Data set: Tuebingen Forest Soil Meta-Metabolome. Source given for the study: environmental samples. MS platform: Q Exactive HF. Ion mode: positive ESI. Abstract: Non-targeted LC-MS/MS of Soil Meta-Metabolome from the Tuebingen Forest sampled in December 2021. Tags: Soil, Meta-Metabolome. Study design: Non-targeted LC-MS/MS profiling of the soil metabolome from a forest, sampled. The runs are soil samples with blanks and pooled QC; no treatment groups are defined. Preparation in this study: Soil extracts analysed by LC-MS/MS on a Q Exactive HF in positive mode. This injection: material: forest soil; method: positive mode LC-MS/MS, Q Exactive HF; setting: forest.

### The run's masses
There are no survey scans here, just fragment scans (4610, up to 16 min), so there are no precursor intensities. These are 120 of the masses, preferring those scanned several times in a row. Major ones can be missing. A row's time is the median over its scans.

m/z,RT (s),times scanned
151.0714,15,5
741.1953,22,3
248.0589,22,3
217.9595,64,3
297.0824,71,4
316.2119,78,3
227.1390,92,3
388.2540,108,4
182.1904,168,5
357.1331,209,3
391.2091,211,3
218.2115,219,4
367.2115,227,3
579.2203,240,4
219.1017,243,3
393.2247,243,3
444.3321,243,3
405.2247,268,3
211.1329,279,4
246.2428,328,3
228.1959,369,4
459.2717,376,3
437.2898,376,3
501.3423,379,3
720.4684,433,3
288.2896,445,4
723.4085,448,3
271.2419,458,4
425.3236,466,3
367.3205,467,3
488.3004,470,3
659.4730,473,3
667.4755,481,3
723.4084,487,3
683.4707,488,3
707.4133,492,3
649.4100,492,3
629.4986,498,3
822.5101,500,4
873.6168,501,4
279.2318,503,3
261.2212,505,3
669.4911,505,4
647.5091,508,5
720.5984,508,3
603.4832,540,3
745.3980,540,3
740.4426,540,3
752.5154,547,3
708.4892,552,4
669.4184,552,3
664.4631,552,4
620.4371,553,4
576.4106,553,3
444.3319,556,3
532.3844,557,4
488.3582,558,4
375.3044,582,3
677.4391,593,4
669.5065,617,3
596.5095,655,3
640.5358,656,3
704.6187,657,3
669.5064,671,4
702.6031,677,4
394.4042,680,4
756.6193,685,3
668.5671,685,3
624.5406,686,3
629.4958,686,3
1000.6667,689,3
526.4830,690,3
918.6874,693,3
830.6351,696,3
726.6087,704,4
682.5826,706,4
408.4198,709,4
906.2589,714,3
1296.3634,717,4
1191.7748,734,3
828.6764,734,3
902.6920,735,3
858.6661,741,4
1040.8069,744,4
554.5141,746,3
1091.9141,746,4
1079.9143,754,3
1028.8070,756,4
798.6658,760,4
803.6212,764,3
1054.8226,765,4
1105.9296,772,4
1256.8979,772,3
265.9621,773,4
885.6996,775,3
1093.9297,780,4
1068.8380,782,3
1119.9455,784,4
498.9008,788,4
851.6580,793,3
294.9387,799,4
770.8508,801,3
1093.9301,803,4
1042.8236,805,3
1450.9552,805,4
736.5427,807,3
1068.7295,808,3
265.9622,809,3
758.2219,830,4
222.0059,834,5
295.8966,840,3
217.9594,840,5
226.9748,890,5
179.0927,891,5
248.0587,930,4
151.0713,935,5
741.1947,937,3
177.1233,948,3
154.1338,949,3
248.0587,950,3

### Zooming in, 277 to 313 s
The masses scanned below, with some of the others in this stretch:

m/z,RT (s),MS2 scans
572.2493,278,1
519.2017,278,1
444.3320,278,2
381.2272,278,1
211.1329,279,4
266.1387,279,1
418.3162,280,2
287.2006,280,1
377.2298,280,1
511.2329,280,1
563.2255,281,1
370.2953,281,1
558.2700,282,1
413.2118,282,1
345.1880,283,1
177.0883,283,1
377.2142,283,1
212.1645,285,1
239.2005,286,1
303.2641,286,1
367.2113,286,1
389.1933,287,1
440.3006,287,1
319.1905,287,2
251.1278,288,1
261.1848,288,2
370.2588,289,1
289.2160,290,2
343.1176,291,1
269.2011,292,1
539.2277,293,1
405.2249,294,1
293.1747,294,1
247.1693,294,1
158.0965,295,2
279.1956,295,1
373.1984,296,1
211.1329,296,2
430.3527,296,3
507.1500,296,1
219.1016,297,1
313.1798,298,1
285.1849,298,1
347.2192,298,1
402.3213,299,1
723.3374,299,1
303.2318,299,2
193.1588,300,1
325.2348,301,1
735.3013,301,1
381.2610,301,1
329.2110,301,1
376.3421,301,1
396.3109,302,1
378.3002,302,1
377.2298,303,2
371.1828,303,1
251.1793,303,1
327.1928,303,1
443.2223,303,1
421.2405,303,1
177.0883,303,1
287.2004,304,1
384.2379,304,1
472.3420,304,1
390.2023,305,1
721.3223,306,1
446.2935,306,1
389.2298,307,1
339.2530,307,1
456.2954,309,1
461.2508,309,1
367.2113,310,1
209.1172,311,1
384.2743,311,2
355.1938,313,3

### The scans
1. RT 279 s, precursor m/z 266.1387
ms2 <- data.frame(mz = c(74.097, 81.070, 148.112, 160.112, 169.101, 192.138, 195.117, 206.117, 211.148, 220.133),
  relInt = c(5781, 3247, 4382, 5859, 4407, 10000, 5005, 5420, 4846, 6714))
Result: Ion formula C14H20NO4+; adduct and structure open. Likely class: Carboxylic acids and derivatives.
Annotated peaks:
- m/z 74.097 C4H12N+
- m/z 81.070 C6H9+
- m/z 148.112 C10H14N+
- m/z 160.112 C11H14N+
- m/z 169.101 C13H13+
- m/z 192.138 C12H18NO+ (loss of C2H2O3)
- m/z 220.133 C13H18NO2+ (loss of CH2O2)

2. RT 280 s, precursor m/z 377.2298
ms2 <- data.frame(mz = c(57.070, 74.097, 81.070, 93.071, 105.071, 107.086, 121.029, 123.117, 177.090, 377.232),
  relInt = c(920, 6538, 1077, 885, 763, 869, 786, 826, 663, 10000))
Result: Ion C20H34NaO5+, likely [M+Na]+ of C20H34O5; structure open.
Annotated peaks:
- m/z 57.070 C4H9+
- m/z 81.070 C6H9+
- m/z 93.071 C7H9+
- m/z 105.071 C8H9+
- m/z 107.086 C8H11+
- m/z 121.029 C7H5O2+
- m/z 177.090 C9H14NaO2+
- m/z 377.232 C20H34NaO5+ precursor

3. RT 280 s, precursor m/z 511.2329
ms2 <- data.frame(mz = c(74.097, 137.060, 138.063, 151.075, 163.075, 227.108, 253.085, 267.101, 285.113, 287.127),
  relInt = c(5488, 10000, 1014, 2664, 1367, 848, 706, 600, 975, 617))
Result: Best ion formula, uncertain: C29H35O8+.
Annotated peaks:
- m/z 137.060 C8H9O2+
- m/z 151.075 C9H11O2+
- m/z 163.075 C10H11O2+
- m/z 253.085 C16H13O3+
- m/z 285.113 C17H17O4+

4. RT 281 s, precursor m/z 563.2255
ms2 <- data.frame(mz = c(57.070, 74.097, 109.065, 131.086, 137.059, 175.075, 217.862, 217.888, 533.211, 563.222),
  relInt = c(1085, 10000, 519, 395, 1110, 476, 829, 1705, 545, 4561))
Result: By mass alone: 109.065 C7H9O+, 57.070 C4H9+. No formula scored well. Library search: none.

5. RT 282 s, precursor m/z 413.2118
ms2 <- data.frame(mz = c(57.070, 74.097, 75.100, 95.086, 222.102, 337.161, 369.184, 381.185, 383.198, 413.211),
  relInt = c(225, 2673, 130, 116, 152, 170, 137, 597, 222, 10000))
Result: Tentatively Hexa(methoxymethyl)melamine, COCN(COC)c1nc(N(COC)COC)nc(N(COC)COC)n1 (C15H30N6O6, [M+Na]+). This ion alone may not settle the call.
Annotated peaks:
- m/z 57.070 C4H9+
- m/z 74.097 C4H12N+
- m/z 95.086 C7H11+
- m/z 337.161 C12H22N6NaO4+ (loss of C3H8O2)
- m/z 381.185 C14H26N6NaO5+ (loss of CH4O)
- m/z 413.211 C15H30N6NaO6+ precursor

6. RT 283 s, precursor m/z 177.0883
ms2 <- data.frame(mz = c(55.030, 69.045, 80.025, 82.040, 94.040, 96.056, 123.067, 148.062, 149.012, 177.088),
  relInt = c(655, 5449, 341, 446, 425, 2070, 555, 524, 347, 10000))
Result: Ion C7H9N6+, likely [M+H]+ of C7H8N6; structure open.
Annotated peaks:
- m/z 55.030 C2H3N2+
- m/z 69.045 C3H5N2+
- m/z 80.025 C3H2N3+ (loss of C4H7N3)
- m/z 82.040 C3H4N3+ (loss of C4H5N3)
- m/z 94.040 C4H4N3+ (loss of C3H5N3)
- m/z 96.056 C4H6N3+ (loss of C3H3N3)
- m/z 123.067 C5H7N4+ (loss of C2H2N2)
- m/z 148.062 C6H6N5+ (loss of CH3N)
- m/z 177.088 C7H9N6+ precursor

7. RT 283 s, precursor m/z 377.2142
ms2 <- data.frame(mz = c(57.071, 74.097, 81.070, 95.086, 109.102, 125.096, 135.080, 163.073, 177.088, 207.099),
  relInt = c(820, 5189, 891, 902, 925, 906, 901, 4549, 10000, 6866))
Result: [M+H]+ of C14H28N6O6; probably COCN(CO)c1nc(N(COC)COC)nc(N(COC)COC)n1 or a near isomer.
Chance of each structure for C14H28N6O6 [M+H]+:
- COCN(CO)c1nc(N(COC)COC)nc(N(COC)COC)n1 0.18
- something else 0.82
Annotated peaks:
- m/z 57.071 C4H9+
- m/z 74.097 C4H12N+
- m/z 81.070 C6H9+
- m/z 95.086 C7H11+
- m/z 109.102 C8H13+
- m/z 125.096 C8H13O+
- m/z 135.080 C9H11O+
- m/z 163.073 C6H7N6+
- m/z 177.088 C7H9N6+
- m/z 207.099 C8H11N6O+

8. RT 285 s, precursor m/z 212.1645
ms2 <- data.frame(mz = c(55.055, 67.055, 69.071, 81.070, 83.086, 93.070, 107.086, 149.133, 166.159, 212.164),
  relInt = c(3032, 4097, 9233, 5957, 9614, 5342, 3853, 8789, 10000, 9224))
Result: Ion formula C12H22NO2+; adduct and structure open.
Annotated peaks:
- m/z 55.055 C4H7+
- m/z 67.055 C5H7+
- m/z 69.071 C5H9+
- m/z 81.070 C6H9+
- m/z 83.086 C6H11+
- m/z 93.070 C7H9+
- m/z 107.086 C8H11+
- m/z 149.133 C11H17+ (loss of CH5NO2)
- m/z 166.159 C11H20N+ (loss of CH2O2)
- m/z 212.164 C12H22NO2+ precursor

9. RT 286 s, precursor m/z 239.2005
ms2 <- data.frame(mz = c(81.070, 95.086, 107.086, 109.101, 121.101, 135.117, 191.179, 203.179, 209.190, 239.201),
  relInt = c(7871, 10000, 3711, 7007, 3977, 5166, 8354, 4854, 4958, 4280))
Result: Ion C15H27O2+, likely [M+H]+ of C15H26O2; structure open.
Annotated peaks:
- m/z 81.070 C6H9+
- m/z 95.086 C7H11+
- m/z 107.086 C8H11+
- m/z 109.101 C8H13+
- m/z 191.179 C14H23+ (loss of CH4O2)
- m/z 203.179 C15H23+ (loss of 2 H2O)
- m/z 209.190 C14H25O+ (loss of CH2O)
- m/z 239.201 C15H27O2+ precursor

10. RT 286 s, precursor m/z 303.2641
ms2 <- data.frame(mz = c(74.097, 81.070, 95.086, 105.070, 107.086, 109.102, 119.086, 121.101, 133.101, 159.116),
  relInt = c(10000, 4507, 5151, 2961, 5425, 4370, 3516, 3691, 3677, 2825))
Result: Best ion formula, uncertain: C16H35N2O3+. This ion alone may not settle the call.
Annotated peaks:
- m/z 74.097 C4H12N+
- m/z 81.070 C6H9+
- m/z 95.086 C7H11+
- m/z 105.070 C8H9+
- m/z 107.086 C8H11+
- m/z 109.102 C8H13+
- m/z 119.086 C9H11+

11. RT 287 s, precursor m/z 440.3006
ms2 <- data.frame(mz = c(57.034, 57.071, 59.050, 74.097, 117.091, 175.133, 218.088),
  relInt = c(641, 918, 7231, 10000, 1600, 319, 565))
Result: Ion formula C24H42NO6+; adduct and structure open.
Annotated peaks:
- m/z 57.034 C3H5O+
- m/z 57.071 C4H9+
- m/z 59.050 C3H7O+
- m/z 74.097 C4H12N+
- m/z 117.091 C6H13O2+

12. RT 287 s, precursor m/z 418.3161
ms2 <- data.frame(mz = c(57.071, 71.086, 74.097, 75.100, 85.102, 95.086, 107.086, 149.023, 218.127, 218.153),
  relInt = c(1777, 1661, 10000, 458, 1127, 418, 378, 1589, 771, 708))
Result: Ion formula C22H44NO6+; adduct and structure open.
Annotated peaks:
- m/z 57.071 C4H9+
- m/z 71.086 C5H11+
- m/z 74.097 C4H12N+
- m/z 85.102 C6H13+
- m/z 95.086 C7H11+
- m/z 149.023 C8H5O3+

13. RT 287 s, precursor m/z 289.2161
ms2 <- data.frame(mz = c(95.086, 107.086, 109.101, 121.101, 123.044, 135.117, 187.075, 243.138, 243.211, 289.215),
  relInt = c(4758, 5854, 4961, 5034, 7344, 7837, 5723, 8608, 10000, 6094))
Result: Precursor loses CH2O2 to 243.211. By mass alone: 123.044 C7H7O2+, 109.101 C8H13+, 107.086 C8H11+, 95.086 C7H11+. No formula scored well. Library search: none.

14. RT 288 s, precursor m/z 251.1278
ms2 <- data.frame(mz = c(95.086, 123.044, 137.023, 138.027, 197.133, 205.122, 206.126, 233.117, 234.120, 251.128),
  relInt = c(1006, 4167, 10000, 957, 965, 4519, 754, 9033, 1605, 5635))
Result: Ion C14H19O4+, likely [M+H]+ of C14H18O4; structure open.
Annotated peaks:
- m/z 95.086 C7H11+
- m/z 123.044 C7H7O2+
- m/z 137.023 C7H5O3+
- m/z 205.122 C13H17O2+ (loss of CH2O2)
- m/z 233.117 C14H17O3+ (loss of H2O)
- m/z 251.128 C14H19O4+ precursor

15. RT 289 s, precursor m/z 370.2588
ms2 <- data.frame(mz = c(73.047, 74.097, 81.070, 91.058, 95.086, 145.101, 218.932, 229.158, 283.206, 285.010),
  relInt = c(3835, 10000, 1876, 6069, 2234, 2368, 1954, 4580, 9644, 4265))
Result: Ion formula C20H36NO5+; adduct and structure open.
Annotated peaks:
- m/z 74.097 C4H12N+
- m/z 81.070 C6H9+
- m/z 95.086 C7H11+

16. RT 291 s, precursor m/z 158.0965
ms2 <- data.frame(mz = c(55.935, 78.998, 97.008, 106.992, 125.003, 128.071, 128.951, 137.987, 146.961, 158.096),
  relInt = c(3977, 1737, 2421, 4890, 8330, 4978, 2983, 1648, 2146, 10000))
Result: No formula scored well. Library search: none.

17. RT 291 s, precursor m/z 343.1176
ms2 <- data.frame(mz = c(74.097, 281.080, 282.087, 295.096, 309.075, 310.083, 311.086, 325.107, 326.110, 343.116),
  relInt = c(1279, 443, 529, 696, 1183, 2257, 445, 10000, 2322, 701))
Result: Ion C19H19O6+, likely [M+H]+ of C19H18O6; structure open.
Annotated peaks:
- m/z 295.096 C18H15O4+ (loss of CH4O2)
- m/z 309.075 C18H13O5+
- m/z 325.107 C19H17O5+ (loss of H2O)
- m/z 343.116 C19H19O6+ precursor

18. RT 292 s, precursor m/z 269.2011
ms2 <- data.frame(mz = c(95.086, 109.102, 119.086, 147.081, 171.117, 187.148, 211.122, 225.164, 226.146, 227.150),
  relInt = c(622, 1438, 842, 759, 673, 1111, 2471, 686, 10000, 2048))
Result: Ion C18H25N2+, likely [M+H]+ of C18H24N2; structure open.
Annotated peaks:
- m/z 95.086 C7H11+
- m/z 109.102 C8H13+
- m/z 119.086 C9H11+
- m/z 171.117 C13H15+ (loss of C5H10N2)
- m/z 187.148 C14H19+ (loss of C4H6N2)
- m/z 225.164 C17H21+ (loss of CH4N2)
- m/z 226.146 C15H18N2+•

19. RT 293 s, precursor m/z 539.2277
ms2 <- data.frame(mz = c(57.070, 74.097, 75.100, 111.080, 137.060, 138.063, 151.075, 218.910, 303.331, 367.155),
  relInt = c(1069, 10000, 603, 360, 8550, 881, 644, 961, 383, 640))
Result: By mass alone: 137.060 C8H9O2+, 57.070 C4H9+. No formula scored well. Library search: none.

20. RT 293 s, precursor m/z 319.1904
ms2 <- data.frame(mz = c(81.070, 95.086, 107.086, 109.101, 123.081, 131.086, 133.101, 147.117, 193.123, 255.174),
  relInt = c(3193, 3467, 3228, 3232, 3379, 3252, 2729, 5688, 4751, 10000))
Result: Ion formula C19H27O4+; adduct and structure open.
Annotated peaks:
- m/z 81.070 C6H9+
- m/z 95.086 C7H11+
- m/z 107.086 C8H11+
- m/z 109.101 C8H13+
- m/z 123.081 C8H11O+
- m/z 131.086 C10H11+
- m/z 193.123 C12H17O2+
- m/z 255.174 C18H23O+ (loss of CH2O2 + H2O)

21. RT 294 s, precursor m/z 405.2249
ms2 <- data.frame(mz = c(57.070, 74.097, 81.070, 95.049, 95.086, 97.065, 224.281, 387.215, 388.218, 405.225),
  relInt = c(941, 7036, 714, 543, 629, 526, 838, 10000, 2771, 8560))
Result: Ion C21H34NaO6+, likely [M+Na]+ of C21H34O6; structure open.
Annotated peaks:
- m/z 57.070 C4H9+
- m/z 81.070 C6H9+
- m/z 95.049 C6H7O+
- m/z 95.086 C7H11+
- m/z 97.065 C6H9O+
- m/z 387.215 C21H32NaO5+ (loss of H2O)
- m/z 405.225 C21H34NaO6+ precursor

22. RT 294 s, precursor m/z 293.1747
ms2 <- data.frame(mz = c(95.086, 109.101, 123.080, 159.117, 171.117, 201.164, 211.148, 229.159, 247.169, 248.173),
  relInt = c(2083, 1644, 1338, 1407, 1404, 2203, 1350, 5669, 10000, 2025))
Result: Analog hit: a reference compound | CC(C(=O)O)=C1CCC2(C)CCC(O)C(C)C2C1=O | [M+H]+ | delta +26.0157 | +C2H2. Ion C17H25O4+, neutral C17H24O4. The scaffold is a hypothesis.
Annotated peaks:
- m/z 95.086 C7H11+
- m/z 109.101 C8H13+
- m/z 123.080 C8H11O+
- m/z 171.117 C13H15+
- m/z 201.164 C15H21+ (loss of C2H4O4)
- m/z 211.148 C16H19+
- m/z 229.159 C16H21O+ (loss of CH2O2 + H2O)
- m/z 247.169 C16H23O2+ (loss of CH2O2)

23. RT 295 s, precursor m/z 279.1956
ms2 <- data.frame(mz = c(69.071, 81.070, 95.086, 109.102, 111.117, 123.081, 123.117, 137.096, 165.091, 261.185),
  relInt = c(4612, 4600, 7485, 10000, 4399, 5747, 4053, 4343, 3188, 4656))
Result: Ion C17H27O3+, likely [M+H]+ of C17H26O3; structure open.
Annotated peaks:
- m/z 69.071 C5H9+
- m/z 81.070 C6H9+
- m/z 95.086 C7H11+
- m/z 109.102 C8H13+
- m/z 111.117 C8H15+
- m/z 123.081 C8H11O+
- m/z 137.096 C9H13O+
- m/z 165.091 C10H13O2+
- m/z 261.185 C17H25O2+ (loss of H2O)

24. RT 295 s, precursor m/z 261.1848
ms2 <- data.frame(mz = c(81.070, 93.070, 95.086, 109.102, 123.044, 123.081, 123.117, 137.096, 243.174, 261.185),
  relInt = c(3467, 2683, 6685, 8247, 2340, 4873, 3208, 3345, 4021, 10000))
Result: Ion formula C17H25O2+; adduct and structure open.
Annotated peaks:
- m/z 81.070 C6H9+
- m/z 93.070 C7H9+
- m/z 95.086 C7H11+
- m/z 109.102 C8H13+
- m/z 123.044 C7H7O2+
- m/z 123.081 C8H11O+
- m/z 137.096 C9H13O+
- m/z 243.174 C17H23O+ (loss of H2O)
- m/z 261.185 C17H25O2+ precursor

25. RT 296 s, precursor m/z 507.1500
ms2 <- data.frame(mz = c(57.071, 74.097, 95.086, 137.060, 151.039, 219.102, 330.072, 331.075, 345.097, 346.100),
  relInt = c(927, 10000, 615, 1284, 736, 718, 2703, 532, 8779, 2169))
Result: Ion C24H27O12+, likely [M+H]+ of C24H26O12; structure open.

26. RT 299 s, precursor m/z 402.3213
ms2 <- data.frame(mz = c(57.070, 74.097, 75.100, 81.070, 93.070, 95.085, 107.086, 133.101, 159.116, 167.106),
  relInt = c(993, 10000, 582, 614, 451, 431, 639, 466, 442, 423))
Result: Best ion formula, uncertain: C22H44NO5+.
Annotated peaks:
- m/z 57.070 C4H9+
- m/z 74.097 C4H12N+
- m/z 81.070 C6H9+
- m/z 93.070 C7H9+
- m/z 95.085 C7H11+
- m/z 107.086 C8H11+
- m/z 167.106 C10H15O2+

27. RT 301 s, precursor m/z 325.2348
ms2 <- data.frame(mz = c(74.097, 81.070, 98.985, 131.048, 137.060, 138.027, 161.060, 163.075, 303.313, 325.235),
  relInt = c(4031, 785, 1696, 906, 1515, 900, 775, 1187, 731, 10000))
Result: By mass alone: 81.070 C6H9+. No formula scored well. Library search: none.

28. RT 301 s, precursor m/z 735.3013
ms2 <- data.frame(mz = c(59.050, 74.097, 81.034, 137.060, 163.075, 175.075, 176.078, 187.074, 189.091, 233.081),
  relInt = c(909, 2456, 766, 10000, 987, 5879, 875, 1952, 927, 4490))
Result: Best ion formula, uncertain: C40H47O13+.
Annotated peaks:
- m/z 59.050 C3H7O+
- m/z 81.034 C5H5O+
- m/z 137.060 C8H9O2+
- m/z 163.075 C10H11O2+
- m/z 175.075 C11H11O2+
- m/z 189.091 C12H13O2+
- m/z 233.081 C13H13O4+

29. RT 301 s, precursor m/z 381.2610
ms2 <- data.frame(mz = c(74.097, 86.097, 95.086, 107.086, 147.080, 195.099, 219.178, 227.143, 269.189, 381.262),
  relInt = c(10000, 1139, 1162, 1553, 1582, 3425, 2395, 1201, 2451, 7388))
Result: By mass alone: 147.080 C10H11O+, 107.086 C8H11+, 95.086 C7H11+, 86.097 C5H12N+. No formula scored well. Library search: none.

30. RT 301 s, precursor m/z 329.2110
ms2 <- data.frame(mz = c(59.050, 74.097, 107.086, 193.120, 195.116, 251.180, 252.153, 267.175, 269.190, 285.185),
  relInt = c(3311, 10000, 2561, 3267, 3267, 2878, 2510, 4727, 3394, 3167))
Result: Best ion formula, uncertain: C21H29O3+.
Annotated peaks:
- m/z 59.050 C3H7O+
- m/z 107.086 C8H11+
- m/z 195.116 C15H15+
- m/z 251.180 C19H23+ (loss of C2H6O3)
- m/z 267.175 C19H23O+ (loss of C2H6O2)
- m/z 269.190 C19H25O+ (loss of C2H4O2)
- m/z 285.185 C19H25O2+ (loss of C2H4O)

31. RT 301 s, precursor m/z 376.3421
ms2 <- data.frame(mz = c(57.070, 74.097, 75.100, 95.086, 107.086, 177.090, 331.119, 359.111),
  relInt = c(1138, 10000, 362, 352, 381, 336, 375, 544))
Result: Best ion formula, uncertain: C21H46NO4+.
Annotated peaks:
- m/z 57.070 C4H9+

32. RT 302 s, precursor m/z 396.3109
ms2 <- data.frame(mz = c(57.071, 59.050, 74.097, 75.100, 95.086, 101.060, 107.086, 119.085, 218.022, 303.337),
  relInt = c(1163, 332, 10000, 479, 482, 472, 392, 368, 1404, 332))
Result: Ion formula C23H42NO4+; adduct and structure open.
Annotated peaks:
- m/z 57.071 C4H9+
- m/z 74.097 C4H12N+
- m/z 95.086 C7H11+
- m/z 101.060 C5H9O2+

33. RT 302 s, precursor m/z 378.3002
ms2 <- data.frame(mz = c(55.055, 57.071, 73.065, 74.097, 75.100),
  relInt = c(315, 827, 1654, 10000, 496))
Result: Ion formula C23H40NO3+; adduct and structure open.
Annotated peaks:
- m/z 57.071 C4H9+
- m/z 73.065 C4H9O+
- m/z 74.097 C4H12N+

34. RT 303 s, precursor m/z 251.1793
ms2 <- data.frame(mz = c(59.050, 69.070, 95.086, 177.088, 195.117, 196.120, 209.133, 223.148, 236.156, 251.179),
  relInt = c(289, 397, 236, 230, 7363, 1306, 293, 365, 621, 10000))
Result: Ion formula C19H23+; adduct and structure open.
Annotated peaks:
- m/z 69.070 C5H9+
- m/z 195.117 C15H15+ (loss of C4H8)
- m/z 223.148 C17H19+ (loss of C2H4)
- m/z 251.179 C19H23+ precursor

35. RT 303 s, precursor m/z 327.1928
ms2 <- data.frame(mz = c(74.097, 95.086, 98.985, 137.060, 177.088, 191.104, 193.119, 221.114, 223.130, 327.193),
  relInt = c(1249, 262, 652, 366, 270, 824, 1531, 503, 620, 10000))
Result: Best ion formula, uncertain: C19H28NaO3+.
Chance of each structure for C19H28O3 [M+Na]+:
- 6beta-hydroxytestosterone, CC12CCC(=O)C=C1C(O)CC1C2CCC2(C)C(O)CCC12 0.20
- 11beta,17beta-dihydroxyandrost-4-ene-3-one, CC12CCC(=O)C=C1CCC1C2C(O)CC2(C)C(O)CCC12 0.07
- 2-hydroxytestosterone, CC12CC(O)C(=O)C=C1CCC1C2CCC2(C)C(O)CCC12 0.03
- something else 0.70
Annotated peaks:
- m/z 95.086 C7H11+
- m/z 137.060 C8H9O2+
- m/z 177.088 C9H14NaO2+
- m/z 191.104 C10H16NaO2+
- m/z 193.119 C10H18NaO2+
- m/z 223.130 C11H20NaO3+
- m/z 327.193 C19H28NaO3+ precursor

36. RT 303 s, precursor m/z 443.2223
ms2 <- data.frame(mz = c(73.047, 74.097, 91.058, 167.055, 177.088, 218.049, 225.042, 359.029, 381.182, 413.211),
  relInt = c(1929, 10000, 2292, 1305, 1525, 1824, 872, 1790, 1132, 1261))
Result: Likely COCOCN(COC)c1nc(N(COC)COC)nc(N(COC)COC)n1 (C16H32N6O7, [M+Na]+). Likely class: Organonitrogen compounds. This ion alone may not settle the call.
Annotated peaks:
- m/z 74.097 C4H12N+

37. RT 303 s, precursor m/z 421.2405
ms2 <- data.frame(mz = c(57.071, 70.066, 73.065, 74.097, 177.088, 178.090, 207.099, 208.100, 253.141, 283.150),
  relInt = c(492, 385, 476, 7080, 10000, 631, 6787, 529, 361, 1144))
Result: Elutes with scan 36, and the two masses fit one molecule, C16H32N6O7, as [M+Na]+ there and [M+H]+ here. Without that clue: No formula scored well. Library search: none.

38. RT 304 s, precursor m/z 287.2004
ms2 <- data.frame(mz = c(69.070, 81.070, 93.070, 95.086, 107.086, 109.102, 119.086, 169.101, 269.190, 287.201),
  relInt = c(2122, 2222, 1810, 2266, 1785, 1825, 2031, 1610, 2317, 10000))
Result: Ion formula C19H27O2+; adduct and structure open.
Chance of each structure:
- 11-Ketoandrosterone, CC12CC(=O)C3C(CCC4CC(O)CCC43C)C1CCC2=O as [M+H-H2O]+ 0.16
- 6-Ketodihydrotestosterone, CC12CCC3C(CC(=O)C4CC(=O)CCC43C)C1CCC2O as [M+H-H2O]+ 0.07
- CC12CCCCC1=CCC1C2CCC2(C=O)C(=O)CCC12 as [M+H]+ 0.03
- something else 0.74
Annotated peaks:
- m/z 69.070 C5H9+
- m/z 81.070 C6H9+
- m/z 93.070 C7H9+
- m/z 95.086 C7H11+
- m/z 107.086 C8H11+
- m/z 109.102 C8H13+
- m/z 119.086 C9H11+
- m/z 169.101 C13H13+
- m/z 269.190 C19H25O+ (loss of H2O)
- m/z 287.201 C19H27O2+ precursor

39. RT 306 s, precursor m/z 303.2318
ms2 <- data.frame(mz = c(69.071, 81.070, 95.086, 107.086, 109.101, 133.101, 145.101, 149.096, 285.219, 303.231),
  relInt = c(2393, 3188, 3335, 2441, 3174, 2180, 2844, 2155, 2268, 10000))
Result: Ion formula C20H31O2+; adduct and structure open.
Chance of each structure for C20H30O2 [M+H]+:
- Mibolerone, CC1CC2=CC(=O)CCC2C2CCC3(C)C(CCC3(C)O)C12 0.14
- something else 0.86
Annotated peaks:
- m/z 69.071 C5H9+
- m/z 81.070 C6H9+
- m/z 95.086 C7H11+
- m/z 107.086 C8H11+
- m/z 109.101 C8H13+
- m/z 149.096 C10H13O+
- m/z 303.231 C20H31O2+ precursor

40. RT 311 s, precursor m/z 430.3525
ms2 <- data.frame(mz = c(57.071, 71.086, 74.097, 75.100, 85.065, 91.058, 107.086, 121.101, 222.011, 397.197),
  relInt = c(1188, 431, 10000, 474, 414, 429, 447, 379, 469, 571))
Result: Candidate ion formulas, none certain: C24H48NO5+ 0.68. Assuming C24H48NO5+: assigned product ions: 107.086 C8H11+, 85.065 C5H9O+, 71.086 C5H11+, 57.071 C4H9+. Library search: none.

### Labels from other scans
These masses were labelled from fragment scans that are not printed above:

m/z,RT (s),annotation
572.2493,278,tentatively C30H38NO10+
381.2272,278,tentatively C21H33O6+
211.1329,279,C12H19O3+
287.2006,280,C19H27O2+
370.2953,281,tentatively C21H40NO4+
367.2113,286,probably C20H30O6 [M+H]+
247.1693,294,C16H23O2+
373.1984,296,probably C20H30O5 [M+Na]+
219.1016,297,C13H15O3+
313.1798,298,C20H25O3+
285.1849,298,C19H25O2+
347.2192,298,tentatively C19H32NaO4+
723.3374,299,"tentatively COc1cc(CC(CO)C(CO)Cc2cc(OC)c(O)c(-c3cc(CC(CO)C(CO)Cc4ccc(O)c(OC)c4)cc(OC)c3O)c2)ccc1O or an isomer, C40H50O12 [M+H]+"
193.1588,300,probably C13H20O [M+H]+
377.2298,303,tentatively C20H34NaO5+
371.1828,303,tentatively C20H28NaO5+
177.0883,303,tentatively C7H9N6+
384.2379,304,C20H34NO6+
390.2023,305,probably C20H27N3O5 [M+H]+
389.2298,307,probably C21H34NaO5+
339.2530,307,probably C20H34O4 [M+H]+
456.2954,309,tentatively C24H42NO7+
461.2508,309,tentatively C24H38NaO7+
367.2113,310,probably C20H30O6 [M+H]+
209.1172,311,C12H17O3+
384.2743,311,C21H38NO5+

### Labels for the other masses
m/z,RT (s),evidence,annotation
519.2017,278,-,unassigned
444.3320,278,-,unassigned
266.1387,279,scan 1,C14H20NO4+
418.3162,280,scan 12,C22H44NO6+
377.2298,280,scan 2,probably C20H34O5 [M+Na]+
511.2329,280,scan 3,tentatively C29H35O8+
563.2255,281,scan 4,unassigned
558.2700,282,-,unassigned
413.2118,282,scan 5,"tentatively Hexa(methoxymethyl)melamine, C15H30N6O6 [M+Na]+, usually a lab contaminant"
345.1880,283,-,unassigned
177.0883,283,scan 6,probably C7H8N6 [M+H]+
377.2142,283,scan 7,"likely COCN(CO)c1nc(N(COC)COC)nc(N(COC)COC)n1 or an isomer, C14H28N6O6 [M+H]+, usually a lab contaminant"
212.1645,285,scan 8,C12H22NO2+
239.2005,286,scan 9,probably C15H26O2 [M+H]+
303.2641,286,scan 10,tentatively C16H35N2O3+
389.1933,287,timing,probably [M+Na]+ of the molecule that gives 367.2113 (C20H30O6)
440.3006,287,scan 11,C24H42NO6+
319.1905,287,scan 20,C19H27O4+
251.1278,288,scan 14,probably C14H18O4 [M+H]+
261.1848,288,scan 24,C17H25O2+
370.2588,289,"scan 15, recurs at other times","C20H36NO5+ (perhaps background, or a peak's tail)"
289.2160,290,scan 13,unassigned
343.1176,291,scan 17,probably C19H18O6 [M+H]+
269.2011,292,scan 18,probably C18H24N2 [M+H]+
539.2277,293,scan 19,unassigned
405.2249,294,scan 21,probably C21H34O6 [M+Na]+
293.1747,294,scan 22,probably C17H24O4 [M+H]+
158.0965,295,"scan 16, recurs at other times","unassigned (perhaps background, or a peak's tail)"
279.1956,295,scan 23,probably C17H26O3 [M+H]+
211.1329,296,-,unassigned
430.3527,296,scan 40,unassigned
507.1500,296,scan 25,probably C24H26O12 [M+H]+
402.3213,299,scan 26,tentatively C22H44NO5+
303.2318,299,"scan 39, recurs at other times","C20H31O2+ (perhaps background, or a peak's tail)"
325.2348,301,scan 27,unassigned
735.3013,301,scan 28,tentatively C40H47O13+
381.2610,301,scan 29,unassigned
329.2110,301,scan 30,tentatively C21H29O3+
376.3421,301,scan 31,tentatively C21H46NO4+
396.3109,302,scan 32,C23H42NO4+
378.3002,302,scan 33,C23H40NO3+
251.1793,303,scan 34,C19H23+
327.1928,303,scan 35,tentatively C19H28NaO3+
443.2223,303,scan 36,"likely COCOCN(COC)c1nc(N(COC)COC)nc(N(COC)COC)n1, C16H32N6O7 [M+Na]+, usually a lab contaminant"
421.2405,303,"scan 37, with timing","probably [M+H]+ of the molecule that gives 443.2223 (likely COCOCN(COC)c1nc(N(COC)COC)nc(N(COC)COC)n1), usually a lab contaminant"
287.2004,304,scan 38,C19H27O2+
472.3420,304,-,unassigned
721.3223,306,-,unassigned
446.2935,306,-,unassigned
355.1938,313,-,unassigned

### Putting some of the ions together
- At 286 s, 2 masses probably come from one molecule, C20H30O6: 367.2113 [M+H]+ and 389.1933 [M+Na]+.
- At 303 s, 2 masses probably come from one molecule, likely COCOCN(COC)c1nc(N(COC)COC)nc(N(COC)COC)n1 (C16H32N6O7), usually a lab contaminant: 443.2223 [M+Na]+ and 421.2405 [M+H]+.